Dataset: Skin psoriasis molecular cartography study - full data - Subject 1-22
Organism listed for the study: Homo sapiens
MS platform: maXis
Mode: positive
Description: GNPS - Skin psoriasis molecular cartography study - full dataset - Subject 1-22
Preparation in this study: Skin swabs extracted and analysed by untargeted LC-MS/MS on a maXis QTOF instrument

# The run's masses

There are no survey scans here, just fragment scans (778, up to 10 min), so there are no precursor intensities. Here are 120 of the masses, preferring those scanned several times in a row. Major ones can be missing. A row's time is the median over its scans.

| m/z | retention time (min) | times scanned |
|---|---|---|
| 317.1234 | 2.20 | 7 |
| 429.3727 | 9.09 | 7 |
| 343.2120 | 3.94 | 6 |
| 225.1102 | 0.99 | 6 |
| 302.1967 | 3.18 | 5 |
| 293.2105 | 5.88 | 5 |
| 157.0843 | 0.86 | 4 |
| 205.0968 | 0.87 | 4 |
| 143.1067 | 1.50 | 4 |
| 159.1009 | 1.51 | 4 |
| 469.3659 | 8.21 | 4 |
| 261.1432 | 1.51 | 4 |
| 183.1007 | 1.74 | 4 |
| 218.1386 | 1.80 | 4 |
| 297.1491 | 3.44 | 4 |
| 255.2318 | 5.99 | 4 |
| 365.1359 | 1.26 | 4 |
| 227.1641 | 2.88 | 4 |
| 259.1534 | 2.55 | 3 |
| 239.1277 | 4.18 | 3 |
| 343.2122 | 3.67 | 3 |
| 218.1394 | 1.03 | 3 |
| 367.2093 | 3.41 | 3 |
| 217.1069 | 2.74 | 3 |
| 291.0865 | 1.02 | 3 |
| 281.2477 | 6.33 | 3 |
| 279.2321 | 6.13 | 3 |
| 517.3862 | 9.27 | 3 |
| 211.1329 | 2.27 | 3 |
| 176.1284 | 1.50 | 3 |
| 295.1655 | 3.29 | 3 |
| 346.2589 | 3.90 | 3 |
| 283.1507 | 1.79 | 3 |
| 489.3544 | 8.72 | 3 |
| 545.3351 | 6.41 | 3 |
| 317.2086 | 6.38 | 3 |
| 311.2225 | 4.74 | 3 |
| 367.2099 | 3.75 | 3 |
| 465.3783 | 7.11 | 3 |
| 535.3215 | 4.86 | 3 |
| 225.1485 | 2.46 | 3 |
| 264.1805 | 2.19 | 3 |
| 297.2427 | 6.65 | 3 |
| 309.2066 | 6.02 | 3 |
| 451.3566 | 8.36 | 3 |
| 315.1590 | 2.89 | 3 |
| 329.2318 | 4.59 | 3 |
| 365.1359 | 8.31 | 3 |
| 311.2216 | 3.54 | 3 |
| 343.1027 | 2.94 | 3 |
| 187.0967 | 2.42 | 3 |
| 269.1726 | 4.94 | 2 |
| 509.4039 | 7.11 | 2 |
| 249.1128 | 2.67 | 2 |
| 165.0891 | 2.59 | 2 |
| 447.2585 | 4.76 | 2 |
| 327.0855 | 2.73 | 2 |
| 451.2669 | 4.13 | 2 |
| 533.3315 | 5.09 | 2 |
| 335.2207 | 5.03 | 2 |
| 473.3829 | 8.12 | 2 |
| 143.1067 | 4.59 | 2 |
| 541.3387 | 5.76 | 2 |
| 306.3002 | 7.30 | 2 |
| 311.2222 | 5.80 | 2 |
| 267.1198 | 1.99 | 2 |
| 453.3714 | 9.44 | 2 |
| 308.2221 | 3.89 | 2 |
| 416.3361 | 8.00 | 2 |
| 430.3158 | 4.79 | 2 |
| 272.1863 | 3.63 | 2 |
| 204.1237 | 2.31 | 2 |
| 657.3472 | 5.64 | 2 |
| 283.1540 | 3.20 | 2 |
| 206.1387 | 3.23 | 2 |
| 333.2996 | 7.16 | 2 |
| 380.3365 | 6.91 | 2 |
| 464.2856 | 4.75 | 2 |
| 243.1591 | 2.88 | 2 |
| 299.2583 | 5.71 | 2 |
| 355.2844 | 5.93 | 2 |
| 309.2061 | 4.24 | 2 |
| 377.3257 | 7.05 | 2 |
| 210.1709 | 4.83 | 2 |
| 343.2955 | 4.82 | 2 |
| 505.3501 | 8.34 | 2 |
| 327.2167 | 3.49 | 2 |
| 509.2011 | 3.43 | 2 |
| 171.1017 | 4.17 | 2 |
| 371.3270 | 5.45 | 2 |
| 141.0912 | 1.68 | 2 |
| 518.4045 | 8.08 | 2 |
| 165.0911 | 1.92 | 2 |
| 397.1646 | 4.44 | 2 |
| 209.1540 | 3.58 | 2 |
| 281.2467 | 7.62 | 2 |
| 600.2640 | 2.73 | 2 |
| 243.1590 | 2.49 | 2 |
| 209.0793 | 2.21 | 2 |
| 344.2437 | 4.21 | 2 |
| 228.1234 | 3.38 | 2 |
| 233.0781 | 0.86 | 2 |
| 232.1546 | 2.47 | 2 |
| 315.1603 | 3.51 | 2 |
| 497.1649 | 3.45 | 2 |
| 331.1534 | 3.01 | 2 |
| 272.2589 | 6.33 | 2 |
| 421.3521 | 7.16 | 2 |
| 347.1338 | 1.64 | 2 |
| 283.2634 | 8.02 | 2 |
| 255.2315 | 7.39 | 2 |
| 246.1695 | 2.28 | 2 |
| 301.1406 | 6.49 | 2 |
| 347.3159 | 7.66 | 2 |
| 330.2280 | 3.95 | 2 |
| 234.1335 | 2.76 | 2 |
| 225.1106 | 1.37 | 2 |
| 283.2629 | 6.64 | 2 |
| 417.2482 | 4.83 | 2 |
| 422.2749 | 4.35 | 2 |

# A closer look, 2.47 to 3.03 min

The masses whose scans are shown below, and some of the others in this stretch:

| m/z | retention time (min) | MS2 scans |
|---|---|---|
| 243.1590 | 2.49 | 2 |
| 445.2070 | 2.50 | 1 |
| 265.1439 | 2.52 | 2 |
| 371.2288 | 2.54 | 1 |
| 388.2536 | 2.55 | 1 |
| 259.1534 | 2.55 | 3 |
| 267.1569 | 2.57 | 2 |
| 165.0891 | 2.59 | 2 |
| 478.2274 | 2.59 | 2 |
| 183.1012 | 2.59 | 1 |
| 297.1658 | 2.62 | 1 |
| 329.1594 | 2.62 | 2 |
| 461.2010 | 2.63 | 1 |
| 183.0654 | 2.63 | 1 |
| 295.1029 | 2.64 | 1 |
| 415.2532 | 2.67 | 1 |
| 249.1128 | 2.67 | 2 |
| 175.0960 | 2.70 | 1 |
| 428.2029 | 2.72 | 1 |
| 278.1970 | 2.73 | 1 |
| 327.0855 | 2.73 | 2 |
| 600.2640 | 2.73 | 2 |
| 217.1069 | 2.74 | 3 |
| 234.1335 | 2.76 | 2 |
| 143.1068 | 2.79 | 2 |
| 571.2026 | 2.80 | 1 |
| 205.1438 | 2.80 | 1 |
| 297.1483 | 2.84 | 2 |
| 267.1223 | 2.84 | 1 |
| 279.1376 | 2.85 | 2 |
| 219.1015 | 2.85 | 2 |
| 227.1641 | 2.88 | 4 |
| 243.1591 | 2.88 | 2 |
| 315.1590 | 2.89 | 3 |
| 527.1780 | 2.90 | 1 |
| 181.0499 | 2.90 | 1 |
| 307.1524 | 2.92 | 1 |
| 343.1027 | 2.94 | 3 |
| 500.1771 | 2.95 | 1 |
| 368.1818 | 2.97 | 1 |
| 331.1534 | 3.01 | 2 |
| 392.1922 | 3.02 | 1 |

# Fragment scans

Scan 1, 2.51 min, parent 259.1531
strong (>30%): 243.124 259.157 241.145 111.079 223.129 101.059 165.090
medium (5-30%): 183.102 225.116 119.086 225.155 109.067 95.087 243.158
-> Tentative formulas, best first: C13H23O5+ 0.92. If right, neutral C13H22O5, [M+H]+. If C13H23O5+: assigned ions: 243.124 C12H19O5+, 241.145 C13H21O4+, 183.102 C10H15O3+, 165.090 C10H13O2+, 119.086 C9H11+, 111.079 C7H11O+, 101.059 C5H9O2+. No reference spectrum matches.

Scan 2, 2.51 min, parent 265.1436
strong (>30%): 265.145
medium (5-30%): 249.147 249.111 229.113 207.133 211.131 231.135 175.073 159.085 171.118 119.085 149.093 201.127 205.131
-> C15H21O4+; most likely C15H20O4 as [M+H]+. No structure assigned.

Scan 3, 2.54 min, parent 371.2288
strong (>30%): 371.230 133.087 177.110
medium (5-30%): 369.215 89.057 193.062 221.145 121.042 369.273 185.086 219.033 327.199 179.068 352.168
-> Tentative composition C16H35O9+. A better scan would help confirm this.

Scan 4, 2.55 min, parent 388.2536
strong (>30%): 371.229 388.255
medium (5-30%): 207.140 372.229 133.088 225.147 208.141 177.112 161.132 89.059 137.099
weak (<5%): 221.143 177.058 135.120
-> [M+NH4]+ of C16H34O9, probably Octaethylene glycol, OCCOCCOCCOCCOCCOCCOCCOCCO.
Annotated peaks:
89.059 = C4H9O2+ from *CCOCCO
161.132 = C12H17+
177.112 = C8H17O4+ from *CCOCCOCCOCCO
225.147 = C13H21O3+
371.229 = C16H35O9+ loss of NH3
388.255 = C16H38NO9+ precursor
Possible structures for C16H34O9 [M+NH4]+ (probability):
0.80 Octaethylene glycol, OCCOCCOCCOCCOCCOCCOCCOCCO
0.20 not listed

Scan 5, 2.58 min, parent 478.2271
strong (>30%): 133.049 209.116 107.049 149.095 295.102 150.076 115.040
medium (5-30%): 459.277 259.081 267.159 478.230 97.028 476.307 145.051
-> Ion formula C21H36NO11+; adduct and structure open.
Annotated peaks:
97.028 = C5H5O2+
107.049 = C7H7O+
115.040 = C5H7O3+
133.049 = C5H9O4+
149.095 = C10H13O+
150.076 = C5H12NO4+
209.116 = C12H17O3+
259.081 = C11H15O7+
267.159 = C15H23O4+
295.102 = C11H19O9+
478.230 = C21H36NO11+ precursor

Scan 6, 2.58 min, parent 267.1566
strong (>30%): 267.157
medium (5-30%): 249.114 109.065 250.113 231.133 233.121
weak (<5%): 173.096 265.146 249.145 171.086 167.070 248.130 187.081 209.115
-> Tentative composition C15H23O4+. A better scan would help confirm this.

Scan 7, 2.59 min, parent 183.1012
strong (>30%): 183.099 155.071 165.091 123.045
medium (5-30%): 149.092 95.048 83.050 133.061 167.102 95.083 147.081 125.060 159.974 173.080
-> Neutral losses: H2O to 165.091, 2 H2O to 147.081. Tentative formulas, best first: C10H15O3+ 0.90. If right, neutral C10H14O3, [M+H]+. If C10H15O3+: assigned ions: 165.091 C10H13O2+, 155.071 C8H11O3+, 147.081 C10H11O+, 125.060 C7H9O2+, 123.045 C7H7O2+, 95.048 C6H7O+, 83.050 C5H7O+. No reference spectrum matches.

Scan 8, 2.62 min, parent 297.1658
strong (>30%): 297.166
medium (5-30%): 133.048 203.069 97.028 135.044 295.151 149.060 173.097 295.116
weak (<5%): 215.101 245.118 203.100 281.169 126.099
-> No confident formula. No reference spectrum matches.

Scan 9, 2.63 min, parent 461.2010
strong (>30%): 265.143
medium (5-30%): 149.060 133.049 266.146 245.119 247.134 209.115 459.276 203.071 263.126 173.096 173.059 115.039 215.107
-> [M+H]+ of C21H32O11; a weak lead is CC(CCc1ccc(O)cc1)OC1OC(COC2OCC(O)(CO)C2O)C(O)C(O)C1O or something close to it.
Annotated peaks:
115.039 = C5H7O3+
133.049 = C5H9O4+
149.060 = C9H9O2+
173.059 = C11H9O2+
173.096 = C12H13O+
203.071 = C12H11O3+
215.107 = C14H15O2+
245.119 = C15H17O3+
247.134 = C15H19O3+
263.126 = C15H19O4+
265.143 = C15H21O4+

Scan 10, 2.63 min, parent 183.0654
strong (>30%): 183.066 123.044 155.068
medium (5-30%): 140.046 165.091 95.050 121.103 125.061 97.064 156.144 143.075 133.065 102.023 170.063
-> C9H11O4+; most likely C9H10O4 as [M+H]+. No structure assigned. A better scan would help confirm this.
Annotated peaks:
95.050 = C6H7O+ loss of C3H4O3
97.064 = C6H9O+ loss of C3H2O3
123.044 = C7H7O2+ loss of C2H4O2
125.061 = C7H9O2+ loss of C2H2O2
140.046 = C7H8O3+•
183.066 = C9H11O4+ precursor
Possible structures for C9H10O4 [M+H]+ (probability):
0.26 Syringaldehyde, COc1cc(C=O)cc(OC)c1O
0.03 5-hydroxy-2,4-dimethoxybenzaldehyde, COc1cc(OC)c(C=O)cc1O
0.03 4-hydroxy-2,5-dimethoxybenzaldehyde, COc1cc(C=O)c(OC)cc1O
0.68 not listed

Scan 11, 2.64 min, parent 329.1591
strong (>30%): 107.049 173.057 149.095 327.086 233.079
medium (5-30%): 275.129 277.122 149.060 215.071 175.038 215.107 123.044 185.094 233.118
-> Tentative composition C16H25O7+.
Annotated peaks:
107.049 = C7H7O+
123.044 = C7H7O2+
149.060 = C9H9O2+
149.095 = C10H13O+
175.038 = C10H7O3+
215.071 = C13H11O3+
215.107 = C14H15O2+
233.079 = C13H13O4+
233.118 = C14H17O3+
275.129 = C16H19O4+ loss of 3 H2O
Possible structures for C16H24O7 [M+H]+ (probability):
0.20 CC(O)CCc1ccc(OC2OC(CO)C(O)C(O)C2O)cc1
0.11 Rhododendrin, CC(CCc1ccc(O)cc1)OC1OC(CO)C(O)C(O)C1O
0.69 not listed

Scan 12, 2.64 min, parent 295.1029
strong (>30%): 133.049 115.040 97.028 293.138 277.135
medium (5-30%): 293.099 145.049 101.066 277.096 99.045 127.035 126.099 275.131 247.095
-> C11H19O9+; most likely C11H18O9 as [M+H]+. No structure assigned.

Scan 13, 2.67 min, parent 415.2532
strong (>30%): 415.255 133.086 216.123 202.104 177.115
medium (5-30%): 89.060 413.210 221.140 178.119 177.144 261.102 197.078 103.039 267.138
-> [M+H]+ of C18H38O10, probably Nonaethylene glycol, OCCOCCOCCOCCOCCOCCOCCOCCOCCO.

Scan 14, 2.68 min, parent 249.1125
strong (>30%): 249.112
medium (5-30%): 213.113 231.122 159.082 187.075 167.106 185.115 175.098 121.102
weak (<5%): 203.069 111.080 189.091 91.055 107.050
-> Tentative composition C14H17O4+.
Annotated peaks:
91.055 = C7H7+
107.050 = C7H7O+
111.080 = C7H11O+
121.102 = C9H13+
159.082 = C11H11O+ loss of C3H6O3
167.106 = C10H15O2+ loss of C4H2O2
187.075 = C12H11O2+ loss of C2H6O2
189.091 = C12H13O2+ loss of C2H4O2
203.069 = C12H11O3+ loss of C2H6O
249.112 = C14H17O4+ precursor

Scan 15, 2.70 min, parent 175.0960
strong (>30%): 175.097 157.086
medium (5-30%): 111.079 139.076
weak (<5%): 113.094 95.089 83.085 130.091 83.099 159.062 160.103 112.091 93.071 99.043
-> C8H15O4+; most likely C8H14O4 as [M+H]+. No structure assigned. A better scan would help confirm this.
Annotated peaks:
83.085 = C6H11+ loss of C2H4O4
99.043 = C5H7O2+ loss of C3H8O2
111.079 = C7H11O+ loss of CH2O2 + H2O
139.076 = C8H11O2+ loss of 2 H2O
157.086 = C8H13O3+ loss of H2O
175.097 = C8H15O4+ precursor
Possible structures for C8H14O4 [M+H]+ (probability):
0.17 Suberic acid, O=C(O)CCCCCCC(=O)O
0.83 not listed

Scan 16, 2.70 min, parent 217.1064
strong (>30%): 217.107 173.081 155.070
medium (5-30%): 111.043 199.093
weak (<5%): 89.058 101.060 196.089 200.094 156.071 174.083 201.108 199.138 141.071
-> [M+H]+ of C10H16O5; best candidate, uncertain: Lactone G (AA-DEG), O=C1CCCCC(=O)OCCOCCO1. A better scan would help confirm this.
Annotated peaks:
101.060 = C5H9O2+
111.043 = C6H7O2+
155.070 = C8H11O3+ loss of C2H6O2
173.081 = C8H13O4+ loss of C2H4O
217.107 = C10H17O5+ precursor
Possible structures for C10H16O5 [M+H]+ (probability):
0.58 Lactone G (AA-DEG), O=C1CCCCC(=O)OCCOCCO1
0.42 not listed

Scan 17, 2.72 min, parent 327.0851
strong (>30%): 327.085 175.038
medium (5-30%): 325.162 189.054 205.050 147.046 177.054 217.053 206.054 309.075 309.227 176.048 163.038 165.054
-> Tentative composition C18H15O6+.
Annotated peaks:
163.038 = C9H7O3+
165.054 = C9H9O3+
175.038 = C10H7O3+
177.054 = C10H9O3+
189.054 = C11H9O3+
205.050 = C11H9O4+
309.075 = C18H13O5+ loss of H2O
327.085 = C18H15O6+ precursor

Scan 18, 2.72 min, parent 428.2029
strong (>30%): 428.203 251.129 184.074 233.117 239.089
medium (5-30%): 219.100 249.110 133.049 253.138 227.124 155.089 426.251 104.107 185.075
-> Tentatively the lipid LPC 9:1;O2 (C17H34NO9P, [M+H]+). A better scan would help confirm this.
Annotated peaks:
104.107 = C5H14NO+
133.049 = C5H9O4+
219.100 = C13H15O3+
233.117 = C14H17O3+
249.110 = C14H17O4+
251.129 = C14H19O4+
428.203 = C17H35NO9P+ precursor

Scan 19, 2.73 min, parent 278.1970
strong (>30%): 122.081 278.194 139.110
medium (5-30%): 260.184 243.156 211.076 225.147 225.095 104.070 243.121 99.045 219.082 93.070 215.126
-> By mass alone: 122.081 C4H12NO3+, 104.070 C4H10NO2+. No confident formula. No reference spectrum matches.

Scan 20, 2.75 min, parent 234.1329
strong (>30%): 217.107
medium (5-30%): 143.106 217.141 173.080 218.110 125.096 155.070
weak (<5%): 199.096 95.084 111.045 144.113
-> Elutes with scan 16, and together they fit one molecule, C10H16O5, as [M+H]+ there and [M+NH4]+ here. [M+NH4]+ of C10H16O5; best candidate, uncertain: Lactone G (AA-DEG), O=C1CCCCC(=O)OCCOCCO1.
Annotated peaks:
125.096 = C8H13O+
143.106 = C8H15O2+ loss of C2H5NO3
155.070 = C8H11O3+
173.080 = C8H13O4+ loss of C2H7NO
217.107 = C10H17O5+ loss of NH3
Possible structures for C10H16O5 [M+NH4]+ (probability):
0.54 Lactone G (AA-DEG), O=C1CCCCC(=O)OCCOCCO1
0.04 6-O-ethenyl 1-O-(2-hydroxyethyl) hexanedioate, C=COC(=O)CCCCC(=O)OCCO
0.03 6-(2-ethenoxyethoxy)-6-oxohexanoic acid, C=COCCOC(=O)CCCCC(=O)O
0.39 not listed

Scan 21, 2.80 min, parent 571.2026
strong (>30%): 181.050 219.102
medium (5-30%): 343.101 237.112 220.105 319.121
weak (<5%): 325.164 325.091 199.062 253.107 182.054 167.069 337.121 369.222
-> C26H35O14+; most likely C26H34O14 as [M+H]+. No structure assigned.
Annotated peaks:
167.069 = C9H11O3+
181.050 = C9H9O4+
219.102 = C13H15O3+
237.112 = C13H17O4+
253.107 = C13H17O5+
319.121 = C10H23O11+
325.091 = C15H17O8+
325.164 = C17H25O6+
343.101 = C15H19O9+

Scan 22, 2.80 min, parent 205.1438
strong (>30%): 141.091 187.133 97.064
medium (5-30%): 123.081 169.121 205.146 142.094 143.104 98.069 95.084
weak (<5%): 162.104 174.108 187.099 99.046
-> C10H21O4+; most likely C10H20O4 as [M+H]+. No structure assigned.
Annotated peaks:
95.084 = C7H11+
97.064 = C6H9O+
123.081 = C8H11O+
141.091 = C8H13O2+
169.121 = C10H17O2+ loss of 2 H2O
187.133 = C10H19O3+ loss of H2O

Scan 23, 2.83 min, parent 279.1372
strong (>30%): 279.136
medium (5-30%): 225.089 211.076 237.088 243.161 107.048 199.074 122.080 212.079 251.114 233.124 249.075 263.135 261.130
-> Tentative composition C19H19O2+.

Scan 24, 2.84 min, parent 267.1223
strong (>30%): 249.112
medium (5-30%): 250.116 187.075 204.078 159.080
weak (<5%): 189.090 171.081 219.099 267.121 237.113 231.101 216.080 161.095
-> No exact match. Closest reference: Citrinin, CC1=c2c(C)c(O)c(C(=O)O)c(O)c2=COC1C ([M+H]+ 251.0914), shifted by +16.0313 (+CH4). 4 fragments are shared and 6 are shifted. Likely C14H18O5, observed as [M+H]+. The scaffold is a hypothesis.
Annotated peaks:
159.080 = C11H11O+
187.075 = C12H11O2+
189.090 = C12H13O2+ loss of C2H6O3
231.101 = C14H15O3+ loss of 2 H2O
249.112 = C14H17O4+ loss of H2O
267.121 = C14H19O5+ precursor

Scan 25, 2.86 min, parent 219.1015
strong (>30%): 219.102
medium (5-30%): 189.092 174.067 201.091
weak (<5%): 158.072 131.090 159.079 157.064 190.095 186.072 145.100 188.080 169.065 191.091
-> C13H15O3+; most likely C13H16O4 as [M+H-H2O]+. No structure assigned. A better scan would help confirm this.
Annotated peaks:
157.064 = C11H9O+ loss of C2H6O2
158.072 = C11H10O+•
169.065 = C12H9O+
174.067 = C11H10O2+•
189.092 = C12H13O2+ loss of CH2O
201.091 = C13H13O2+ loss of H2O
219.102 = C13H15O3+ precursor
Possible structures for C13H16O4 [M+H-H2O]+ (probability):
0.22 COc1cc(C2OCC3COCC32)ccc1O
0.06 COc1cc(C23COCC2COC3)ccc1O
0.06 CC(=O)c1ccc2c(c1)C(O)C(C(C)(C)O)O2
0.66 not listed

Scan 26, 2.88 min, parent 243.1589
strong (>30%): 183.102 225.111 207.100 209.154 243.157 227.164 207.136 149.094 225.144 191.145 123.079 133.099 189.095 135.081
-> Tentative composition C13H23O4+. Much of the strong signal is not assigned to this ion.

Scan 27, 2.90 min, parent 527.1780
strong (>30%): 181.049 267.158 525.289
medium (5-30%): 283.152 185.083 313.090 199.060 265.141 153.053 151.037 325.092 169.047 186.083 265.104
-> Tentative composition C24H31O13+. A better scan would help confirm this.
Annotated peaks:
181.049 = C9H9O4+
199.060 = C9H11O5+
267.158 = C15H23O4+
283.152 = C15H23O5+
313.090 = C14H17O8+
325.092 = C15H17O8+

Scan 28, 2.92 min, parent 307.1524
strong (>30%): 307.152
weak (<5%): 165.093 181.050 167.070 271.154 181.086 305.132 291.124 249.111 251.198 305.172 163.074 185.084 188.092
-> Tentative composition C15H24NaO5+. A better scan would help confirm this.

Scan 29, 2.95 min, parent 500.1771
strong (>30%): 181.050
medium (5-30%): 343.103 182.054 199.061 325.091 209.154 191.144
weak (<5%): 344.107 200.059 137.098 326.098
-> C22H30NO12+; most likely C22H26O12 as [M+NH4]+. No structure assigned. Class: Tannins.
Annotated peaks:
181.050 = C9H9O4+
191.144 = C13H19O+
199.061 = C9H11O5+
209.154 = C13H21O2+
325.091 = C15H17O8+
343.103 = C15H19O9+
Possible structures for C22H26O12 [M+NH4]+ (probability):
0.23 4-Hydroxy-2-methoxyphenol 1-O-(6-O-syringoyl)glucoside, COc1cc(O)ccc1OC1OC(COC(=O)c2cc(OC)c(O)c(OC)c2)C(O)C(O)C1O
0.12 COc1cc(OC2OC(COC(=O)c3cc(OC)c(O)c(OC)c3)C(O)C(O)C2O)ccc1O
0.65 not listed

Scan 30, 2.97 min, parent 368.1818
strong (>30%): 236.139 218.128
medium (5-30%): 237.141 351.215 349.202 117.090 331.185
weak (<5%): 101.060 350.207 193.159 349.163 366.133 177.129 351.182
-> C17H26N3O6+; most likely C17H25N3O6 as [M+H]+. No structure assigned.
Annotated peaks:
101.060 = C5H9O2+
117.090 = C6H13O2+
218.128 = C12H16N3O+
236.139 = C12H18N3O2+
Possible structures for C17H25N3O6 [M+H]+ (probability):
0.15 CCCCCC(O)c1cnc2ccn(C3OC(CO)C(O)C3O)c(=O)n12 (in silico)
0.85 not listed

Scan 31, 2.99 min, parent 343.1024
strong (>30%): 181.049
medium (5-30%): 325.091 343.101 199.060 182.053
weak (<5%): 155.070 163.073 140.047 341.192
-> [M+H-H2O]+ of C15H20O10; a weak lead is COc1cc(C(=O)OCC2OC(O)C(O)C(O)C2O)cc(OC)c1O or something close to it.
Annotated peaks:
181.049 = C9H9O4+
199.060 = C9H11O5+
325.091 = C15H17O8+ loss of H2O
343.101 = C15H19O9+ precursor

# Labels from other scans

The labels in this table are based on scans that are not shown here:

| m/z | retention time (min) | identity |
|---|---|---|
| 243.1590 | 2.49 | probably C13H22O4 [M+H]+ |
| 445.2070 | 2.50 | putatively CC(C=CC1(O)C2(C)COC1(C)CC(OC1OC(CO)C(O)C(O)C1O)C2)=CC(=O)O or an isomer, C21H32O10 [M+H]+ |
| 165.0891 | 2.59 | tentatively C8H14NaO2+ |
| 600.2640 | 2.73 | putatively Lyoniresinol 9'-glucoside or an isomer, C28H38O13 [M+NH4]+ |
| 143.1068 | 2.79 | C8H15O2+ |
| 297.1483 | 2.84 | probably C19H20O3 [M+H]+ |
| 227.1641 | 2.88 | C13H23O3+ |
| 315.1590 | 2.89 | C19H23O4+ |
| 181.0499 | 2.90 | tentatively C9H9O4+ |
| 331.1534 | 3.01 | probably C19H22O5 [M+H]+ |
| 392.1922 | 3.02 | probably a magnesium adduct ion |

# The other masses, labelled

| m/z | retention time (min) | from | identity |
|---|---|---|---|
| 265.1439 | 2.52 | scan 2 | probably C15H20O4 [M+H]+ |
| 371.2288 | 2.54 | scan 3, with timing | probably [M+H]+ of the molecule that gives 388.2536 (likely Octaethylene glycol), usually a lab contaminant |
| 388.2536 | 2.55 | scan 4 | likely Octaethylene glycol, C16H34O9 [M+NH4]+, usually a lab contaminant |
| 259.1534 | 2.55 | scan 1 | unknown |
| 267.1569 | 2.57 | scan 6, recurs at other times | tentatively C15H23O4+ (perhaps background, or a peak's tail) |
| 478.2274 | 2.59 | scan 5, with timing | probably [M+NH4]+ of the molecule that gives 461.2010 (C21H32O11) |
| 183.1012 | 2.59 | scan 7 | unknown |
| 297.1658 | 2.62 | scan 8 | unknown |
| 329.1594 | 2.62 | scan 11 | tentatively C16H25O7+ |
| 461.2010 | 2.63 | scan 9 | tentatively CC(CCc1ccc(O)cc1)OC1OC(COC2OCC(O)(CO)C2O)C(O)C(O)C1O or an isomer, C21H32O11 [M+H]+ |
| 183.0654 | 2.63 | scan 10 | probably C9H10O4 [M+H]+ |
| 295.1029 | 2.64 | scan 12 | probably C11H18O9 [M+H]+ |
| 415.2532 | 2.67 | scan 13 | likely Nonaethylene glycol, C18H38O10 [M+H]+, usually a lab contaminant |
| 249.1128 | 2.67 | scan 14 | tentatively C14H17O4+ |
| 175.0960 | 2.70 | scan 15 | probably C8H14O4 [M+H]+ |
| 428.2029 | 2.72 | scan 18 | tentatively LPC 9:1;O2, C17H34NO9P [M+H]+ |
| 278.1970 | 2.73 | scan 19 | unknown |
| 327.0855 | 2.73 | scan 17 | tentatively C18H15O6+ |
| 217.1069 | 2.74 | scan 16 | tentatively Lactone G (AA-DEG), C10H16O5 [M+H]+, usually a lab contaminant |
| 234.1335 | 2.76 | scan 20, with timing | probably [M+NH4]+ of the molecule that gives 217.1069 (tentatively Lactone G (AA-DEG)), usually a lab contaminant |
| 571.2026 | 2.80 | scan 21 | probably C26H34O14 [M+H]+ |
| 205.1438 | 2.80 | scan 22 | probably C10H20O4 [M+H]+ |
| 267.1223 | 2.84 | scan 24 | probably C14H18O5 [M+H]+ |
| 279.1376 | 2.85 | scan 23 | tentatively C19H19O2+ |
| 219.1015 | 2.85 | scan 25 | probably C13H16O4 [M+H-H2O]+ |
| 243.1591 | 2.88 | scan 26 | tentatively C13H23O4+ (the spectrum may be mixed) |
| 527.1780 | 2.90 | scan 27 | tentatively C24H31O13+ |
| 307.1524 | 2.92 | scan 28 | tentatively C15H24NaO5+ |
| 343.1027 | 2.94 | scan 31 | tentatively COc1cc(C(=O)OCC2OC(O)C(O)C(O)C2O)cc(OC)c1O or an isomer, C15H20O10 [M+H-H2O]+ |
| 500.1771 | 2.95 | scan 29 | probably C22H26O12 [M+NH4]+ |
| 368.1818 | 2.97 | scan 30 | probably C17H25N3O6 [M+H]+ |

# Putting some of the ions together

- At 2.55 min, 2 masses probably come from one molecule, likely Octaethylene glycol (C16H34O9), usually a lab contaminant: 388.2536 [M+NH4]+ and 371.2288 [M+H]+.
- At 2.63 min, 2 masses probably come from one molecule, tentatively CC(CCc1ccc(O)cc1)OC1OC(COC2OCC(O)(CO)C2O)C(O)C(O)C1O or an isomer (C21H32O11): 461.2010 [M+H]+ and 478.2274 [M+NH4]+.
- At 2.74 min, 2 masses probably come from one molecule, tentatively Lactone G (AA-DEG) (C10H16O5), usually a lab contaminant: 217.1069 [M+H]+ and 234.1335 [M+NH4]+.